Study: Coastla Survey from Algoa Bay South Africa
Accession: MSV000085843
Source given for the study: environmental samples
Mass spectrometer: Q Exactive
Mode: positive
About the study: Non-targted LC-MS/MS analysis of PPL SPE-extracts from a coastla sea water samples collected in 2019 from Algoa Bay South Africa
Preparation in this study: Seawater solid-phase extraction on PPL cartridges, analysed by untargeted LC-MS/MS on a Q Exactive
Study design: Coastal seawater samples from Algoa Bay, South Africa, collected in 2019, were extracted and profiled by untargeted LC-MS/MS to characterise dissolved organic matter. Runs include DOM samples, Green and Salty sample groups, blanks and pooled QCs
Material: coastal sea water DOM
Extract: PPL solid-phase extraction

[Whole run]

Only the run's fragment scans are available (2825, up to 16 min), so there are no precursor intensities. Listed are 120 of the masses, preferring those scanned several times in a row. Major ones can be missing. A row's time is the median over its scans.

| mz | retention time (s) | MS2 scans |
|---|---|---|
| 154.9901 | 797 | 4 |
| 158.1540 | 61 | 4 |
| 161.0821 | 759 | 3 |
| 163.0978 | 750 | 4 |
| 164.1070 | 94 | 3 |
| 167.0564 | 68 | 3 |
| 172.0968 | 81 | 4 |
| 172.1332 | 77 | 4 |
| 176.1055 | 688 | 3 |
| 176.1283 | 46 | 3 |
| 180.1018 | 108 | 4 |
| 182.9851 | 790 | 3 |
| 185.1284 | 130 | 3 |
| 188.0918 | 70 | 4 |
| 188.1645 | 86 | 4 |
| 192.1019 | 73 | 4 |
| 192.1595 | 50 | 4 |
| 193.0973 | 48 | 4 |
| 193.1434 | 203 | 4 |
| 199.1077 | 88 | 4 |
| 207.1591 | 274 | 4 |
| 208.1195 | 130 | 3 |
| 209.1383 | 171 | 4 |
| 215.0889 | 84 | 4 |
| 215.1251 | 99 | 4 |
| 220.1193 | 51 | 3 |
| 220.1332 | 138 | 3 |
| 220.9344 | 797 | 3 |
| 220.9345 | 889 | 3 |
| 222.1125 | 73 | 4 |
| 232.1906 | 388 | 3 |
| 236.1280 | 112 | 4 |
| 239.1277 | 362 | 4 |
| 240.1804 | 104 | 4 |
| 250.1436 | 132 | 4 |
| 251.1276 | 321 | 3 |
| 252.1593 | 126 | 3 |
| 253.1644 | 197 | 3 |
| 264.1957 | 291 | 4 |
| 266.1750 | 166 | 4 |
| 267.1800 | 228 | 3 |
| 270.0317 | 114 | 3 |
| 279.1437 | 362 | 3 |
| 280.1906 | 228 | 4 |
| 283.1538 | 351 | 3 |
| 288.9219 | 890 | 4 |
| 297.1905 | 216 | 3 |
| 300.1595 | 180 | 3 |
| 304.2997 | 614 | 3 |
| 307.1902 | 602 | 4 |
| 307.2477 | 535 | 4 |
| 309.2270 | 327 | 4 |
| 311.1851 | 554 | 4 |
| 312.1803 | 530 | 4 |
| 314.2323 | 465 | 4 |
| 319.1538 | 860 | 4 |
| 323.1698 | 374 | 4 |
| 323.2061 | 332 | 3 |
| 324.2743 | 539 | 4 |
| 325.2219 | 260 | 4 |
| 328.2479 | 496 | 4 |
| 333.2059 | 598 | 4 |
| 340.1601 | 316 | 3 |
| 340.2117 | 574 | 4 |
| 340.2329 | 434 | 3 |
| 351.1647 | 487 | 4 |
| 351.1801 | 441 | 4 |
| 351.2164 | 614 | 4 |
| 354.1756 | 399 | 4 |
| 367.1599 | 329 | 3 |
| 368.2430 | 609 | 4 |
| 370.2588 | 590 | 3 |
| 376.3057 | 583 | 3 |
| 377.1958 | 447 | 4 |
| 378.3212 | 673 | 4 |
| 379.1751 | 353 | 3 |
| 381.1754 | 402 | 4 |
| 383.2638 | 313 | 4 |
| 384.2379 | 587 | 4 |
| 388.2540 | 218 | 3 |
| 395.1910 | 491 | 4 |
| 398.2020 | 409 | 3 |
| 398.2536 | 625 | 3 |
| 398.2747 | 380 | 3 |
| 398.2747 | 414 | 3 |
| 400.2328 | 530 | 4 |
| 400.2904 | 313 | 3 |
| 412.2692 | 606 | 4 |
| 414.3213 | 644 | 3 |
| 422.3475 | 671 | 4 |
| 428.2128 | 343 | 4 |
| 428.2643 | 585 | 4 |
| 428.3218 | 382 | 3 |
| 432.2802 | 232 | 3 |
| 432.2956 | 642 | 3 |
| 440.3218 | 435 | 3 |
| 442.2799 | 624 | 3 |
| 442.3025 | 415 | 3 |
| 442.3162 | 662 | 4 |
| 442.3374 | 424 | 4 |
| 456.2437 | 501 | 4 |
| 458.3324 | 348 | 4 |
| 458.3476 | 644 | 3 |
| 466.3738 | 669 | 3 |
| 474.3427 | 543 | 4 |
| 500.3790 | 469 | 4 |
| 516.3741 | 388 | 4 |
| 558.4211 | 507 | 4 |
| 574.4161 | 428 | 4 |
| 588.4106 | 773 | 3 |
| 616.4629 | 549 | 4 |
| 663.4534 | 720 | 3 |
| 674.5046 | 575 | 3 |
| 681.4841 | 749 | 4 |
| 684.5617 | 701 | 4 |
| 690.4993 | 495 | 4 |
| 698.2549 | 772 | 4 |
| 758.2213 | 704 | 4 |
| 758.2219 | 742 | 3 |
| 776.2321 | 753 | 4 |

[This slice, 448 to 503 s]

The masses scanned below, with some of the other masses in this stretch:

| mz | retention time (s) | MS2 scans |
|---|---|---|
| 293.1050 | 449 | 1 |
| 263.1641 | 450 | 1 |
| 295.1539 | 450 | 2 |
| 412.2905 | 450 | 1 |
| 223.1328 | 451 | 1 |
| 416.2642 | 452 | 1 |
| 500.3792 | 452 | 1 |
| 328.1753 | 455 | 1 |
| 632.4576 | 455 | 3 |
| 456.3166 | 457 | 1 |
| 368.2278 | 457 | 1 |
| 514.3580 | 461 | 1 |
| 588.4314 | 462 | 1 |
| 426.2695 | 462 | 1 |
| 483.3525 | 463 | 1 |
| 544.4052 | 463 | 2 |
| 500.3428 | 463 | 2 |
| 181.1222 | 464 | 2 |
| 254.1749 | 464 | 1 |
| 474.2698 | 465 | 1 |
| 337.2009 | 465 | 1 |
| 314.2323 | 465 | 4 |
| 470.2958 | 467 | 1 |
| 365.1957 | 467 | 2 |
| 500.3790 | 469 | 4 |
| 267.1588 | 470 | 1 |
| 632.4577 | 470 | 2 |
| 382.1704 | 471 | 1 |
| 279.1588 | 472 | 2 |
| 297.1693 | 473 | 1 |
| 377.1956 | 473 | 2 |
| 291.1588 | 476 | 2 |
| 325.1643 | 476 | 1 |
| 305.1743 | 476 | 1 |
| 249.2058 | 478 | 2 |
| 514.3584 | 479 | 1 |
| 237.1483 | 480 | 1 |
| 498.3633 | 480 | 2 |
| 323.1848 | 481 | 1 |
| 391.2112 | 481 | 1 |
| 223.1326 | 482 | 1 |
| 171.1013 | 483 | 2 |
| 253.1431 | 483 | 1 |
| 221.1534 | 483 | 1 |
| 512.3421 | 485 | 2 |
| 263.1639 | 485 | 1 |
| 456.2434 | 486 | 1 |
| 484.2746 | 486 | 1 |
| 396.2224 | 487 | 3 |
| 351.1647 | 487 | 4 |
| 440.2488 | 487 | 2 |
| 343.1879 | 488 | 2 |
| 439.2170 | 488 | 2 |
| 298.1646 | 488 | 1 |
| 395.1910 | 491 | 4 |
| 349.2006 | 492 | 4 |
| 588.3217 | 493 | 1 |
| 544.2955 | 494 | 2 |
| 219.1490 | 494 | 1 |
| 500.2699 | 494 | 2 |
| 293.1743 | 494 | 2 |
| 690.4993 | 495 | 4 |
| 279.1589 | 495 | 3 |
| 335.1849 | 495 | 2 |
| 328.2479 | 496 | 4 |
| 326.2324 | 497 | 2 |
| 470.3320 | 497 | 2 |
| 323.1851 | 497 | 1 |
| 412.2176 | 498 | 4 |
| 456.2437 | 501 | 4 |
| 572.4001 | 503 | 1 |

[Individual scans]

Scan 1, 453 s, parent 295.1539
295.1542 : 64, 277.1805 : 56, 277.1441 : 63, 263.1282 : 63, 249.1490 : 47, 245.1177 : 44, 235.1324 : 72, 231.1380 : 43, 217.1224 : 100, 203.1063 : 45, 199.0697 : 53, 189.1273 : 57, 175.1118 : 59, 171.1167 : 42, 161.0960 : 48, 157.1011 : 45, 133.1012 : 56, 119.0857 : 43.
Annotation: C16H23O5+; most likely C16H22O5 as [M+H]+. No structure assigned. (p = 0.83).
Fragment ions:
119.0857 C9H11+
157.1011 C12H13+
161.0960 C11H13O+
171.1167 C13H15+
175.1118 C12H15O+
189.1273 C13H17O+
203.1063 C13H15O2+ (C3H8O3 lost)
217.1224 C14H17O2+ (C2H6O3 lost)
231.1380 C15H19O2+ (CH2O2 + H2O lost)
235.1324 C14H19O3+ (C2H4O2 lost)
245.1177 C15H17O3+
249.1490 C15H21O3+ (CH2O2 lost)
263.1282 C15H19O4+ (CH4O lost)
277.1441 C16H21O4+ (H2O lost)
295.1542 precursor
Structure candidates for C16H22O5 [M+H]+, most likely first:
COC(=O)C(C)=C1C2OC(=O)C(C)C2CCC1(C)CC=O, p=8%
COC1OC2C=C(C)CCC3OC3(C)CC3OC(=O)C1C23, p=4%
not listed, p=88%

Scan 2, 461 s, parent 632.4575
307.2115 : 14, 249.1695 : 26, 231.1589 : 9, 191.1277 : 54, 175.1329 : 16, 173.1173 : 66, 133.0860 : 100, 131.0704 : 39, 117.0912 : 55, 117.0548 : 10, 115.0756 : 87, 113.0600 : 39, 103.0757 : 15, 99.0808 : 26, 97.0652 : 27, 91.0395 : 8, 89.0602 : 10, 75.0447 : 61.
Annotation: Tentatively CC(O)COC(C)COC(C)COC(COCC(C)OCC(C)OC(C)CO)COCC(C)OCC(C)OC(C)CO or a related isomer (C30H62O12, [M+NH4]+). (p = 0.51).
Fragment ions:
75.0447 C3H7O2+
89.0602 C4H9O2+
91.0395 C3H7O3+
97.0652 C6H9O+
99.0808 C6H11O+
103.0757 C5H11O2+
113.0600 C6H9O2+
115.0756 C6H11O2+
117.0548 C5H9O3+
117.0912 C6H13O2+
131.0704 C6H11O3+
173.1173 C9H17O3+
175.1329 C9H19O3+
191.1277 C9H19O4+
231.1589 C12H23O4+
249.1695 C12H25O5+
307.2115 C15H31O6+

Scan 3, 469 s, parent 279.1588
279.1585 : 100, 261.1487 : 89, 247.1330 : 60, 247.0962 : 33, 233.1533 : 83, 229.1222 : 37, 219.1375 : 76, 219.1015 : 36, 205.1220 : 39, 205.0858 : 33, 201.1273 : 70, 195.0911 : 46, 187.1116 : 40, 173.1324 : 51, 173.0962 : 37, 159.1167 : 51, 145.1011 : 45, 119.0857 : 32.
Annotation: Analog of parthenolide (C=C1C(=O)OC2C1CCC(C)=CCCC1(C)OC21); mass difference +30.0106, +CH2O. That gives C16H22O4 ([M+H]+). The formula is firmer than the structure.
Fragment ions:
119.0857 C9H11+
145.1011 C11H13+
159.1167 C12H15+
173.0962 C12H13O+
187.1116 C13H15O+ (C3H8O3 lost)
201.1273 C14H17O+ (C2H6O3 lost)
205.0858 C12H13O3+ (C4H10O lost)
205.1220 C13H17O2+ (C3H6O2 lost)
219.1015 C13H15O3+ (C3H8O lost)
219.1375 C14H19O2+ (C2H4O2 lost)
233.1533 C15H21O2+ (CH2O2 lost)
261.1487 C16H21O3+ (H2O lost)
279.1585 precursor

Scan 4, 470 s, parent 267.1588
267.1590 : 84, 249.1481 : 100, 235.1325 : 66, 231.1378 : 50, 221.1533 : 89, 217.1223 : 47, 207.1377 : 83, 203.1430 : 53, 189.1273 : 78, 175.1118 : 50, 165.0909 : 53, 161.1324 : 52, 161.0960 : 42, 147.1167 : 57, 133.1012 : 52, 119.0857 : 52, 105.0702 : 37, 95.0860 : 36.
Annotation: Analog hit: parthenolide | C=C1C(=O)OC2C1CCC(C)=CCCC1(C)OC21 | [M+H]+ | delta +18.0106 | +H2O. Ion formula C15H23O4+. The scaffold is a hypothesis.
Fragment ions:
95.0860 C7H11+
105.0702 C8H9+
119.0857 C9H11+
147.1167 C11H15+
161.0960 C11H13O+
161.1324 C12H17+
165.0909 C10H13O2+
175.1118 C12H15O+ (C3H8O3 lost)
189.1273 C13H17O+ (C2H6O3 lost)
203.1430 C14H19O+ (CH2O2 + H2O lost)
207.1377 C13H19O2+ (C2H4O2 lost)
221.1533 C14H21O2+ (CH2O2 lost)
231.1378 C15H19O2+ (2 H2O lost)
249.1481 C15H21O3+ (H2O lost)
267.1590 precursor

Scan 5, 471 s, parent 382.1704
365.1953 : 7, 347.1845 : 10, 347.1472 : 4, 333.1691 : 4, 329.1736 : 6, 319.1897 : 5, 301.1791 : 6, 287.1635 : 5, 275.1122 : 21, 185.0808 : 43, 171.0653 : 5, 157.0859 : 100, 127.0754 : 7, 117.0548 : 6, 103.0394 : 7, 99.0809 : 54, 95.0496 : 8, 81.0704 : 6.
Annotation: C15H28NO10+; most likely C15H24O10 as [M+NH4]+. No structure assigned. (p = 0.98).
Fragment ions:
81.0704 C6H9+
95.0496 C6H7O+
99.0809 C6H11O+
103.0394 C4H7O3+
117.0548 C5H9O3+
127.0754 C7H11O2+
157.0859 C8H13O3+
171.0653 C8H11O4+
185.0808 C9H13O4+
275.1122 C12H19O7+

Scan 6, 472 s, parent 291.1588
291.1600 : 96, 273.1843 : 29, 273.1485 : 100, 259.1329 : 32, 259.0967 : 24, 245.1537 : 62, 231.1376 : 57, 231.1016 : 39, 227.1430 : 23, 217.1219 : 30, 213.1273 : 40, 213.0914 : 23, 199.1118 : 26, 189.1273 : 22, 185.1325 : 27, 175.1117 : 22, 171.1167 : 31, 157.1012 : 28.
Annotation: Composition C17H23O4+; not identified further. (p = 0.99).
Fragment ions:
157.1012 C12H13+
171.1167 C13H15+
175.1117 C12H15O+
185.1325 C14H17+
189.1273 C13H17O+
199.1118 C14H15O+ (C3H8O3 lost)
213.0914 C14H13O2+
213.1273 C15H17O+ (C2H6O3 lost)
217.1219 C14H17O2+ (C3H6O2 lost)
227.1430 C16H19O+ (CH2O2 + H2O lost)
231.1016 C14H15O3+ (C3H8O lost)
231.1376 C15H19O2+ (C2H4O2 lost)
245.1537 C16H21O2+ (CH2O2 lost)
259.1329 C16H19O3+ (CH4O lost)
273.1485 C17H21O3+ (H2O lost)
291.1600 precursor

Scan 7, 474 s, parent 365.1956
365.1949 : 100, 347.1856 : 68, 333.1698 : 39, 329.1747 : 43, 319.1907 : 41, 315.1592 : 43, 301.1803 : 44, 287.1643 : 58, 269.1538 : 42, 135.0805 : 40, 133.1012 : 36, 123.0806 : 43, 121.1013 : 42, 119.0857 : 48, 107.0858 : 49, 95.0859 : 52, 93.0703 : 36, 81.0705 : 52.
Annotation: Composition C20H29O6+; not identified further. (p = 1.00).
Fragment ions:
81.0705 C6H9+
93.0703 C7H9+
95.0859 C7H11+
107.0858 C8H11+
119.0857 C9H11+
123.0806 C8H11O+
269.1538 C18H21O2+
287.1643 C18H23O3+ (C2H6O3 lost)
301.1803 C19H25O3+ (CH2O2 + H2O lost)
315.1592 C19H23O4+
319.1907 C19H27O4+ (CH2O2 lost)
329.1747 C20H25O4+ (2 H2O lost)
333.1698 C19H25O5+ (CH4O lost)
347.1856 C20H27O5+ (H2O lost)
365.1949 precursor

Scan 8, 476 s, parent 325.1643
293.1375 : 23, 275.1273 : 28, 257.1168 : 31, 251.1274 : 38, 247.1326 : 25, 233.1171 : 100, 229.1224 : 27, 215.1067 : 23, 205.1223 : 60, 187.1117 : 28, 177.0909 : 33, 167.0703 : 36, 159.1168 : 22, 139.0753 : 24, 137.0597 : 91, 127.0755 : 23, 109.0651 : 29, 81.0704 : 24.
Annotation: C17H25O6+; most likely C17H24O6 as [M+H]+. No structure assigned. (p = 0.85).
Fragment ions:
81.0704 C6H9+
109.0651 C7H9O+
127.0755 C7H11O2+
137.0597 C8H9O2+
139.0753 C8H11O2+
159.1168 C12H15+
167.0703 C9H11O3+
177.0909 C11H13O2+
187.1117 C13H15O+
205.1223 C13H17O2+
215.1067 C14H15O2+
229.1224 C15H17O2+
233.1171 C14H17O3+ (C3H8O3 lost)
247.1326 C15H19O3+ (C2H6O3 lost)
251.1274 C14H19O4+ (C3H6O2 lost)
257.1168 C16H17O3+
275.1273 C16H19O4+

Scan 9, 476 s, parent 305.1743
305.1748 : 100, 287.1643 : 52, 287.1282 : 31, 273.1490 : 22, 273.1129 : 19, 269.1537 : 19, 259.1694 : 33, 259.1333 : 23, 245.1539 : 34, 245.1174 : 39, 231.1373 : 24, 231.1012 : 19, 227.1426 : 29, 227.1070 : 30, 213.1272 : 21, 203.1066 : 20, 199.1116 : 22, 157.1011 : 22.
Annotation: Composition C18H25O4+; not identified further. (p = 1.00).
Fragment ions:
157.1011 C12H13+
199.1116 C14H15O+
203.1066 C13H15O2+
213.1272 C15H17O+ (C3H8O3 lost)
227.1070 C15H15O2+
227.1426 C16H19O+ (C2H6O3 lost)
231.1012 C14H15O3+ (C4H10O lost)
231.1373 C15H19O2+ (C3H6O2 lost)
245.1174 C15H17O3+ (C3H8O lost)
245.1539 C16H21O2+ (C2H4O2 lost)
259.1333 C16H19O3+ (C2H6O lost)
259.1694 C17H23O2+ (CH2O2 lost)
269.1537 C18H21O2+ (2 H2O lost)
273.1490 C17H21O3+ (CH4O lost)
287.1643 C18H23O3+ (H2O lost)
305.1748 precursor

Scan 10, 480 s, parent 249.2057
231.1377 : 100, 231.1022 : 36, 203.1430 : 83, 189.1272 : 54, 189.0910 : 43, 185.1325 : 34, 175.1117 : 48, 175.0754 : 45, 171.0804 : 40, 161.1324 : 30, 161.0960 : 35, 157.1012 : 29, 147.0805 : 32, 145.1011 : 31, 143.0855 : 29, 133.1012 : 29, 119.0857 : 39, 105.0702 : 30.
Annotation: Tentative composition C13H29O4+. The call may need more than this one scan. Much of the strong signal is not assigned to this ion.

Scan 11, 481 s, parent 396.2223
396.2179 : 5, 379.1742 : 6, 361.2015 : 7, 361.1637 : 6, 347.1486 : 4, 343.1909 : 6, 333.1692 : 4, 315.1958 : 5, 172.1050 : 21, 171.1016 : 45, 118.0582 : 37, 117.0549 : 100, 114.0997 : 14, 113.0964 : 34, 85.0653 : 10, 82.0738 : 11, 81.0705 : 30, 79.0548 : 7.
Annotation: Low-mass fragments fit 171.1016 C9H15O3+, 117.0549 C5H9O3+, 113.0964 C7H13O+. No confident formula. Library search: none.

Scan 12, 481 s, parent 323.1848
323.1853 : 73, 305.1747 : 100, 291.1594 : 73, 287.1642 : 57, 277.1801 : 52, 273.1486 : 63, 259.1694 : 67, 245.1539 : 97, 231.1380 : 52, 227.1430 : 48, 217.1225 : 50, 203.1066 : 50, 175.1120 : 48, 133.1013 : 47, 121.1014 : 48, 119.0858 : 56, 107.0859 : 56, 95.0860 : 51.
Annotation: C18H27O5+; most likely C18H26O5 as [M+H]+. No structure assigned. (p = 0.70).
Fragment ions:
95.0860 C7H11+
107.0859 C8H11+
119.0858 C9H11+
175.1120 C12H15O+
203.1066 C13H15O2+
217.1225 C14H17O2+
227.1430 C16H19O+
231.1380 C15H19O2+ (C3H8O3 lost)
245.1539 C16H21O2+ (C2H6O3 lost)
259.1694 C17H23O2+ (CH2O2 + H2O lost)
273.1486 C17H21O3+
277.1801 C17H25O3+ (CH2O2 lost)
287.1642 C18H23O3+ (2 H2O lost)
291.1594 C17H23O4+ (CH4O lost)
305.1747 C18H25O4+ (H2O lost)
323.1853 precursor

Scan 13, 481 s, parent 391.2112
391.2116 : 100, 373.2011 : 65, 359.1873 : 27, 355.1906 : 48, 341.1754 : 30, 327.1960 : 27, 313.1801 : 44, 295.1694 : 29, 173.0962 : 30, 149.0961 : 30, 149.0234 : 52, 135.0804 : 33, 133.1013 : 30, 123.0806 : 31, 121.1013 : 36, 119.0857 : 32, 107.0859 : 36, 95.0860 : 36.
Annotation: Composition C22H31O6+; not identified further. (p = 1.00).
Fragment ions:
95.0860 C7H11+
107.0859 C8H11+
119.0857 C9H11+
123.0806 C8H11O+
149.0234 C8H5O3+
149.0961 C10H13O+
173.0962 C12H13O+
295.1694 C20H23O2+
313.1801 C20H25O3+ (C2H6O3 lost)
327.1960 C21H27O3+ (CH2O2 + H2O lost)
341.1754 C21H25O4+
355.1906 C22H27O4+ (2 H2O lost)
373.2011 C22H29O5+ (H2O lost)
391.2116 precursor

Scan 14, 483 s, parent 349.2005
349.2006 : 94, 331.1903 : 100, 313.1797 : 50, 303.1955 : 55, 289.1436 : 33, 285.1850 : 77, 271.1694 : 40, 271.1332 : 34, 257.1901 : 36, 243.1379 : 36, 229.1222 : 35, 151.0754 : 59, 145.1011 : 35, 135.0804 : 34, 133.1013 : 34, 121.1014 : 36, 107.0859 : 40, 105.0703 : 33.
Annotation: C20H29O5+; most likely C20H28O5 as [M+H]+. No structure assigned. (p = 0.83).
Fragment ions:
105.0703 C8H9+
107.0859 C8H11+
145.1011 C11H13+
151.0754 C9H11O2+
229.1222 C15H17O2+
243.1379 C16H19O2+
257.1901 C18H25O+ (C2H4O4 lost)
271.1332 C17H19O3+
271.1694 C18H23O2+ (C2H6O3 lost)
285.1850 C19H25O2+ (CH2O2 + H2O lost)
289.1436 C17H21O4+ (C3H8O lost)
303.1955 C19H27O3+ (CH2O2 lost)
313.1797 C20H25O3+ (2 H2O lost)
331.1903 C20H27O4+ (H2O lost)
349.2006 precursor

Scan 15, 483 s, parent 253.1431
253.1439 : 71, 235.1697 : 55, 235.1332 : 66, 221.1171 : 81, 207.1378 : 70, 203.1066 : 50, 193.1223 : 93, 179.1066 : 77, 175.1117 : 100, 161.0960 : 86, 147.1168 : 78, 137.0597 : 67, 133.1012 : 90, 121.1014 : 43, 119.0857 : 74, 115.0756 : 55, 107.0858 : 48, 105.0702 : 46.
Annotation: Composition C14H21O4+; not identified further. (p = 1.00).
Fragment ions:
105.0702 C8H9+
107.0858 C8H11+
115.0756 C6H11O2+
119.0857 C9H11+
137.0597 C8H9O2+
147.1168 C11H15+
161.0960 C11H13O+ (C3H8O3 lost)
175.1117 C12H15O+ (C2H6O3 lost)
179.1066 C11H15O2+ (C3H6O2 lost)
193.1223 C12H17O2+ (C2H4O2 lost)
203.1066 C13H15O2+
207.1378 C13H19O2+ (CH2O2 lost)
221.1171 C13H17O3+ (CH4O lost)
235.1332 C14H19O3+ (H2O lost)
253.1439 precursor

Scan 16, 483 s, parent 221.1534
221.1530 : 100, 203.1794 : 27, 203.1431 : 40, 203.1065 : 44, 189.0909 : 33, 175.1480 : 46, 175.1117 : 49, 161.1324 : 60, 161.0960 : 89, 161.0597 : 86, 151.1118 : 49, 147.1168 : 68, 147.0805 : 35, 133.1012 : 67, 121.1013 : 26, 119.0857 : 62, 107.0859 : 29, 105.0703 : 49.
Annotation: Composition C14H21O2+; not identified further. (p = 1.00).
Fragment ions:
105.0703 C8H9+
107.0859 C8H11+
119.0857 C9H11+
147.0805 C10H11O+ (C4H10O lost)
147.1168 C11H15+ (C3H6O2 lost)
151.1118 C10H15O+ (C4H6O lost)
161.0960 C11H13O+ (C3H8O lost)
161.1324 C12H17+ (C2H4O2 lost)
175.1117 C12H15O+ (C2H6O lost)
175.1480 C13H19+ (CH2O2 lost)
203.1431 C14H19O+ (H2O lost)
221.1530 precursor

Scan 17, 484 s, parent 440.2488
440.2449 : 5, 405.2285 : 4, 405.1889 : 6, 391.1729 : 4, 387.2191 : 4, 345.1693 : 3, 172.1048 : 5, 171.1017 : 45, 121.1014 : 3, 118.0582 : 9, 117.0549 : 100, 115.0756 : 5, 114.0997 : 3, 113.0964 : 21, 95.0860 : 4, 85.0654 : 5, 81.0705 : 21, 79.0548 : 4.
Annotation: Candidate ion formulas, none certain: C19H38NO10+ 0.68. If right, neutral C19H34O10, [M+NH4]+. Assuming C19H38NO10+: fragments: 171.1017 C9H15O3+, 117.0549 C5H9O3+, 115.0756 C6H11O2+, 113.0964 C7H13O+, 85.0654 C5H9O+, 81.0705 C6H9+, 79.0548 C6H7+. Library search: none.

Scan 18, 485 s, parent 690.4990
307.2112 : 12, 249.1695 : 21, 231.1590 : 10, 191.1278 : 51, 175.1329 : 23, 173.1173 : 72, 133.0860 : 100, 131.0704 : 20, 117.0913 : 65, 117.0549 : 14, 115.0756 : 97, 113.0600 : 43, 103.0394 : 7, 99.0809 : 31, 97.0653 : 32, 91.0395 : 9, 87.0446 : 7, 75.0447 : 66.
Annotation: C33H72NO13+; most likely C33H68O13 as [M+NH4]+. No structure assigned. (p = 0.84).
Fragment ions:
75.0447 C3H7O2+
87.0446 C4H7O2+
91.0395 C3H7O3+
97.0653 C6H9O+
99.0809 C6H11O+
103.0394 C4H7O3+
113.0600 C6H9O2+
115.0756 C6H11O2+
117.0549 C5H9O3+
117.0913 C6H13O2+
131.0704 C6H11O3+
173.1173 C9H17O3+
175.1329 C9H19O3+
191.1278 C9H19O4+
231.1590 C12H23O4+
249.1695 C12H25O5+
307.2112 C15H31O6+

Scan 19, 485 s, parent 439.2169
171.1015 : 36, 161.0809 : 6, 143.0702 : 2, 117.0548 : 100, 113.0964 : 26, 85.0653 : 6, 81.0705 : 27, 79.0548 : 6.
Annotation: Tentative composition C19H35O11+. (p = 0.65).
Fragment ions:
79.0548 C6H7+
81.0705 C6H9+
85.0653 C5H9O+
113.0964 C7H13O+
117.0548 C5H9O3+
161.0809 C7H13O4+
171.1015 C9H15O3+

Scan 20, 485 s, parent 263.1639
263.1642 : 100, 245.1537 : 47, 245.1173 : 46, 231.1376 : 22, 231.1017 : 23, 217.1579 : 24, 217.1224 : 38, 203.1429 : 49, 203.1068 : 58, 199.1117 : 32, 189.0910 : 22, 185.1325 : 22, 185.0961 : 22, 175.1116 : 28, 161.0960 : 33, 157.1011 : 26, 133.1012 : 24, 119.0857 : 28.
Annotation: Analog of Damsin (C=C1C(=O)OC2C1CCC(C)C1CCC(=O)C12C); mass difference +14.0157, +CH2. Ion C16H23O3+, neutral C16H22O3. The formula is firmer than the structure.
Fragment ions:
119.0857 C9H11+
157.1011 C12H13+
161.0960 C11H13O+
175.1116 C12H15O+ (C4H8O2 lost)
185.0961 C13H13O+
185.1325 C14H17+ (C2H6O3 lost)
189.0910 C12H13O2+ (C4H10O lost)
203.1068 C13H15O2+ (C3H8O lost)
203.1429 C14H19O+ (C2H4O2 lost)
217.1579 C15H21O+ (CH2O2 lost)
231.1376 C15H19O2+ (CH4O lost)
245.1537 C16H21O2+ (H2O lost)
263.1642 precursor

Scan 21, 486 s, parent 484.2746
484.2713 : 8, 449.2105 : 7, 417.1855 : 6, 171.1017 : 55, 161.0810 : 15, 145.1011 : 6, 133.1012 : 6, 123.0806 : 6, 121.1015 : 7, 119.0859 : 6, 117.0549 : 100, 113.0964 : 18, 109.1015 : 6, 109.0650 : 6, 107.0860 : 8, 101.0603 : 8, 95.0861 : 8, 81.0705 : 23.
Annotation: Candidate ion formulas, none certain: C21H42NO11+ 0.57. If right, neutral C21H38O11, [M+NH4]+. Assuming C21H42NO11+: fragments: 171.1017 C9H15O3+, 161.0810 C7H13O4+, 145.1011 C11H13+, 123.0806 C8H11O+, 119.0859 C9H11+, 117.0549 C5H9O3+, 113.0964 C7H13O+, 109.1015 C8H13+, 109.0650 C7H9O+, 107.0860 C8H11+, 101.0603 C5H9O2+, 95.0861 C7H11+, 81.0705 C6H9+. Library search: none.

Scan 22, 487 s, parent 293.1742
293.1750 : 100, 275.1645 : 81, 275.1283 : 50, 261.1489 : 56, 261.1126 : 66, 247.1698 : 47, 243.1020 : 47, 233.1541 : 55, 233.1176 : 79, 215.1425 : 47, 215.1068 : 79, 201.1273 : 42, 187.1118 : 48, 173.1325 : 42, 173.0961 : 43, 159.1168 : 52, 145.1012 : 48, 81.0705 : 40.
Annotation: Level 3: related to the [M+H]+ ion of parthenolide, C=C1C(=O)OC2C1CCC(C)=CCCC1(C)OC21, with +C2H4O (+44.0262 Da). So [M+H]+ of C17H24O4. The formula is firmer than the structure.
Fragment ions:
81.0705 C6H9+
145.1012 C11H13+
159.1168 C12H15+
173.0961 C12H13O+
187.1118 C13H15O+
201.1273 C14H17O+ (C3H8O3 lost)
215.1068 C14H15O2+
215.1425 C15H19O+ (C2H6O3 lost)
233.1176 C14H17O3+ (C3H8O lost)
233.1541 C15H21O2+ (C2H4O2 lost)
247.1698 C16H23O2+ (CH2O2 lost)
275.1645 C17H23O3+ (H2O lost)
293.1750 precursor

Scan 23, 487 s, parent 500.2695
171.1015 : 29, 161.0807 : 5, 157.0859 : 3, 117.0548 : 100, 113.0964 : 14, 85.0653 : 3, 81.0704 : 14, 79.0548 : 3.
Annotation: Candidate ion formulas, none certain: C21H42NO12+ 0.80. If right, neutral C21H38O12, [M+NH4]+. Assuming C21H42NO12+: fragment formulas: 171.1015 C9H15O3+, 161.0807 C7H13O4+, 117.0548 C5H9O3+, 113.0964 C7H13O+, 81.0704 C6H9+. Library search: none.

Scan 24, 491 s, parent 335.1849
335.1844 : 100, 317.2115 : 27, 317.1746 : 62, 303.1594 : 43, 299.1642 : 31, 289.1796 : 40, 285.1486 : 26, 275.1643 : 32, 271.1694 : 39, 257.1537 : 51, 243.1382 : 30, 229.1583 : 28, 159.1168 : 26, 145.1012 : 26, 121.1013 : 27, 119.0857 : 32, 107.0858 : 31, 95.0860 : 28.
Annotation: Composition C19H27O5+; not identified further. (p = 1.00).
Fragment ions:
95.0860 C7H11+
107.0858 C8H11+
119.0857 C9H11+
145.1012 C11H13+
159.1168 C12H15+
229.1583 C16H21O+
243.1382 C16H19O2+ (C3H8O3 lost)
257.1537 C17H21O2+ (C2H6O3 lost)
271.1694 C18H23O2+ (CH2O2 + H2O lost)
275.1643 C17H23O3+ (C2H4O2 lost)
285.1486 C18H21O3+
289.1796 C18H25O3+ (CH2O2 lost)
299.1642 C19H23O3+ (2 H2O lost)
303.1594 C18H23O4+ (CH4O lost)
317.1746 C19H25O4+ (H2O lost)
335.1844 precursor

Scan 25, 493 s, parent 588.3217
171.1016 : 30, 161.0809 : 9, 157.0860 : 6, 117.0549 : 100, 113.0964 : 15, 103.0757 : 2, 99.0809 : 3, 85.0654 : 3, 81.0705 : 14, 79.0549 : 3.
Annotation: Low-mass fragments fit 171.1016 C9H15O3+, 161.0809 C7H13O4+, 157.0860 C8H13O3+, 117.0549 C5H9O3+, 113.0964 C7H13O+. Candidate ion formulas, none certain: C25H50NO14+ 0.46; C29H52NO7P2+ 0.12. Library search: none.

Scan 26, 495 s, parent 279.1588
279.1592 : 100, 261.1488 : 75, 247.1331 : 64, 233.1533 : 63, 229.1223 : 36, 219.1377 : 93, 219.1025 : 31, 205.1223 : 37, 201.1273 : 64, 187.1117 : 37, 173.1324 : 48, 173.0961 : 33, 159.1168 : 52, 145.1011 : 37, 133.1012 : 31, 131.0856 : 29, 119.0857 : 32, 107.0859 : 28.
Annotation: C16H23O4+; most likely C16H22O4 as [M+H]+. No structure assigned. (p = 0.89).
Fragment ions:
107.0859 C8H11+
119.0857 C9H11+
131.0856 C10H11+
145.1011 C11H13+
159.1168 C12H15+
173.0961 C12H13O+
173.1324 C13H17+
187.1117 C13H15O+ (C3H8O3 lost)
201.1273 C14H17O+ (C2H6O3 lost)
205.1223 C13H17O2+ (C3H6O2 lost)
219.1025 C13H15O3+ (C3H8O lost)
219.1377 C14H19O2+ (C2H4O2 lost)
229.1223 C15H17O2+
233.1533 C15H21O2+ (CH2O2 lost)
247.1331 C15H19O3+ (CH4O lost)
261.1488 C16H21O3+ (H2O lost)
279.1592 precursor

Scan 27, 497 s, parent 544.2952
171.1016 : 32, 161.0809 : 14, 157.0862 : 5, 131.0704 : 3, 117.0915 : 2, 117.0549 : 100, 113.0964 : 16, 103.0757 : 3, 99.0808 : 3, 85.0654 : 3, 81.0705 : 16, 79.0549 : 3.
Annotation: Low-mass fragments fit 171.1016 C9H15O3+, 161.0809 C7H13O4+, 117.0549 C5H9O3+, 113.0964 C7H13O+. Candidate ion formulas, none certain: C23H46NO13+ 0.44. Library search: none.

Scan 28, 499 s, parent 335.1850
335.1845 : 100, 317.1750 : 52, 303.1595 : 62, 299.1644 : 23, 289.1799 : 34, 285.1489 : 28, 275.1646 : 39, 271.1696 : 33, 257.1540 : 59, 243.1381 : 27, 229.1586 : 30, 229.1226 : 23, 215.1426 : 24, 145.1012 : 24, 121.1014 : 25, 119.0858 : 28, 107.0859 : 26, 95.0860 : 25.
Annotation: Composition C19H27O5+; not identified further. (p = 1.00).
Fragment ions:
95.0860 C7H11+
107.0859 C8H11+
119.0858 C9H11+
145.1012 C11H13+
215.1426 C15H19O+
229.1226 C15H17O2+
229.1586 C16H21O+
243.1381 C16H19O2+ (C3H8O3 lost)
257.1540 C17H21O2+ (C2H6O3 lost)
271.1696 C18H23O2+ (CH2O2 + H2O lost)
275.1646 C17H23O3+ (C2H4O2 lost)
285.1489 C18H21O3+
289.1799 C18H25O3+ (CH2O2 lost)
299.1644 C19H23O3+ (2 H2O lost)
303.1595 C18H23O4+ (CH4O lost)
317.1750 C19H25O4+ (H2O lost)
335.1845 precursor

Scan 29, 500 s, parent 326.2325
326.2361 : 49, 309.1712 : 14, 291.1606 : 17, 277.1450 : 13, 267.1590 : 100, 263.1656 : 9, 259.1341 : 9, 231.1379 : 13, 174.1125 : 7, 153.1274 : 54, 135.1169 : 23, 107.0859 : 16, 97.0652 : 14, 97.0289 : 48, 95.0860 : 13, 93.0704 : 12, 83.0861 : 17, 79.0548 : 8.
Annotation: Composition C18H32NO4+; not identified further. (p = 1.00).
Fragment ions:
79.0548 C6H7+
83.0861 C6H11+
93.0704 C7H9+
95.0860 C7H11+
97.0289 C5H5O2+
97.0652 C6H9O+
107.0859 C8H11+
135.1169 C10H15+
153.1274 C10H17O+
174.1125 C8H16NO3+
231.1379 C15H19O2+
267.1590 C15H23O4+ (C3H9N lost)
326.2361 precursor

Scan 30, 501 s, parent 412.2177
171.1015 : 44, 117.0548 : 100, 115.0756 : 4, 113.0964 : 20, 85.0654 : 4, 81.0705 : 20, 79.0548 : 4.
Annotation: C17H34NO10+; most likely C17H30O10 as [M+NH4]+. No structure assigned. (p = 0.88).
Fragment ions:
81.0705 C6H9+
113.0964 C7H13O+
117.0548 C5H9O3+
171.1015 C9H15O3+

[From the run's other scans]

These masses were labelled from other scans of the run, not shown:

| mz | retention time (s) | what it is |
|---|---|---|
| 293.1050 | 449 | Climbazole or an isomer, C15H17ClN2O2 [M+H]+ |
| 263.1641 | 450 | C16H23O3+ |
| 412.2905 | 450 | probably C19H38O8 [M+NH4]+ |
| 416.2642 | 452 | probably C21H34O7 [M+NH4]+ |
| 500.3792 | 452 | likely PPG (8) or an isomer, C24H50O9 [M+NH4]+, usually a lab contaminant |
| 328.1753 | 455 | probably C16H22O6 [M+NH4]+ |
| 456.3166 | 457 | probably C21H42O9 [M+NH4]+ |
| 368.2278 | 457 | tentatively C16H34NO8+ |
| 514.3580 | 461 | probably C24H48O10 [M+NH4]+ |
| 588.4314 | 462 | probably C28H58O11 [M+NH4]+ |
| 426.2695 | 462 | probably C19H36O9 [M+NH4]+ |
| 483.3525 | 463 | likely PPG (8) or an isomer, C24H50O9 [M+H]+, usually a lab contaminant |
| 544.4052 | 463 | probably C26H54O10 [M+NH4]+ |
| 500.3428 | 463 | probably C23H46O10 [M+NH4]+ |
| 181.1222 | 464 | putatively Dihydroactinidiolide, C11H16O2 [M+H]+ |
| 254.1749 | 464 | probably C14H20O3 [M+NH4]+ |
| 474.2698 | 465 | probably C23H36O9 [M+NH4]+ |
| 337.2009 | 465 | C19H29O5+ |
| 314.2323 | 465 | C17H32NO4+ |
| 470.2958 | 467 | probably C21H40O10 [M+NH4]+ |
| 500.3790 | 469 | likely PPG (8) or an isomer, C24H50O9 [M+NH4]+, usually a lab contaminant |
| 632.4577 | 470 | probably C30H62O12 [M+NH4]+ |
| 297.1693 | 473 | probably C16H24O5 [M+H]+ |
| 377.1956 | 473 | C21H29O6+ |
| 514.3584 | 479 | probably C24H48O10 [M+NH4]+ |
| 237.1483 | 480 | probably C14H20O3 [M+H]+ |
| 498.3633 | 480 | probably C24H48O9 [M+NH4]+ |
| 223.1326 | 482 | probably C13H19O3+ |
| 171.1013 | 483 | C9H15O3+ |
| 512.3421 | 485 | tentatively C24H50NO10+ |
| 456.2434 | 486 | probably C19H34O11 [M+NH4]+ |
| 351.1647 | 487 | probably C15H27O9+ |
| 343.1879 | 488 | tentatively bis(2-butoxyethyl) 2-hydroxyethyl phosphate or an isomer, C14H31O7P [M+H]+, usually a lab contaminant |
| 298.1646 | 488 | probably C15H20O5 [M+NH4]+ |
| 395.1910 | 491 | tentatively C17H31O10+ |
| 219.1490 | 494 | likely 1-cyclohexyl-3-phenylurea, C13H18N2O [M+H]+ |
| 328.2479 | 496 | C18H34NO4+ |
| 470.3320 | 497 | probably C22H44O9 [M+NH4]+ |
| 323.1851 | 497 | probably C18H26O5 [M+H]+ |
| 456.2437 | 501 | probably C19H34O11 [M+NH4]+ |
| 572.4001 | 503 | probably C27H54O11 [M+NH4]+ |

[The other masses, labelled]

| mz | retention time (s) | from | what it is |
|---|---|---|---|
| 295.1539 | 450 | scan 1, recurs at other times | probably C16H22O5 [M+H]+ (perhaps background, or a peak's tail) |
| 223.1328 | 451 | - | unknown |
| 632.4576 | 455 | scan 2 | tentatively CC(O)COC(C)COC(C)COC(COCC(C)OCC(C)OC(C)CO)COCC(C)OCC(C)OC(C)CO or an isomer, C30H62O12 [M+NH4]+, usually a lab contaminant |
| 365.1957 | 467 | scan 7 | C20H29O6+ |
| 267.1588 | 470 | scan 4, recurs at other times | C15H23O4+ (perhaps background, or a peak's tail) |
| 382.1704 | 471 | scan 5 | probably C15H24O10 [M+NH4]+ |
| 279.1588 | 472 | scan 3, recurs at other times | probably C16H22O4 [M+H]+ (perhaps background, or a peak's tail) |
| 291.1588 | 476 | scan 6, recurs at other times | C17H23O4+ (perhaps background, or a peak's tail) |
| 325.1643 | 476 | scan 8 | probably C17H24O6 [M+H]+ |
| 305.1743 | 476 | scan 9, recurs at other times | C18H25O4+ (perhaps background, or a peak's tail) |
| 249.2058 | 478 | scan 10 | tentatively C13H29O4+ (the spectrum may be mixed) |
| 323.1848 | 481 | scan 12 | probably C18H26O5 [M+H]+ |
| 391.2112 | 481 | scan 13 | C22H31O6+ |
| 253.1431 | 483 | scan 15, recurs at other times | C14H21O4+ (perhaps background, or a peak's tail) |
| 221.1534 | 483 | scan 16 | C14H21O2+ |
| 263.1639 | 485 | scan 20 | C16H23O3+ |
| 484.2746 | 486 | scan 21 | unknown |
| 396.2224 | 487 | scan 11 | unknown |
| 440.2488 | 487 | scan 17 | unknown |
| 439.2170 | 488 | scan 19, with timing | probably [M+H]+ of the molecule that gives 456.2434 (C19H34O11) |
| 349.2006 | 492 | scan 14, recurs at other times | probably C20H28O5 [M+H]+ (perhaps background, or a peak's tail) |
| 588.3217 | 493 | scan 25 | unknown |
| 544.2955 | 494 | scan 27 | unknown |
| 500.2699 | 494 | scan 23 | unknown |
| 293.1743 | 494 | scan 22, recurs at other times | probably C17H24O4 [M+H]+ (perhaps background, or a peak's tail) |
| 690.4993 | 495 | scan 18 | probably C33H68O13 [M+NH4]+ |
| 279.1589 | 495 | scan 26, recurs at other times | probably C16H22O4 [M+H]+ (perhaps background, or a peak's tail) |
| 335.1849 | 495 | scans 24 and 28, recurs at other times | C19H27O5+ (perhaps background, or a peak's tail) |
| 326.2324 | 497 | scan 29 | C18H32NO4+ |
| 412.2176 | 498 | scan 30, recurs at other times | probably C17H30O10 [M+NH4]+ (perhaps background, or a peak's tail) |

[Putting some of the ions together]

- At 486 s, 2 masses probably come from one molecule, C19H34O11: 456.2434 [M+NH4]+ and 439.2170 [M+H]+.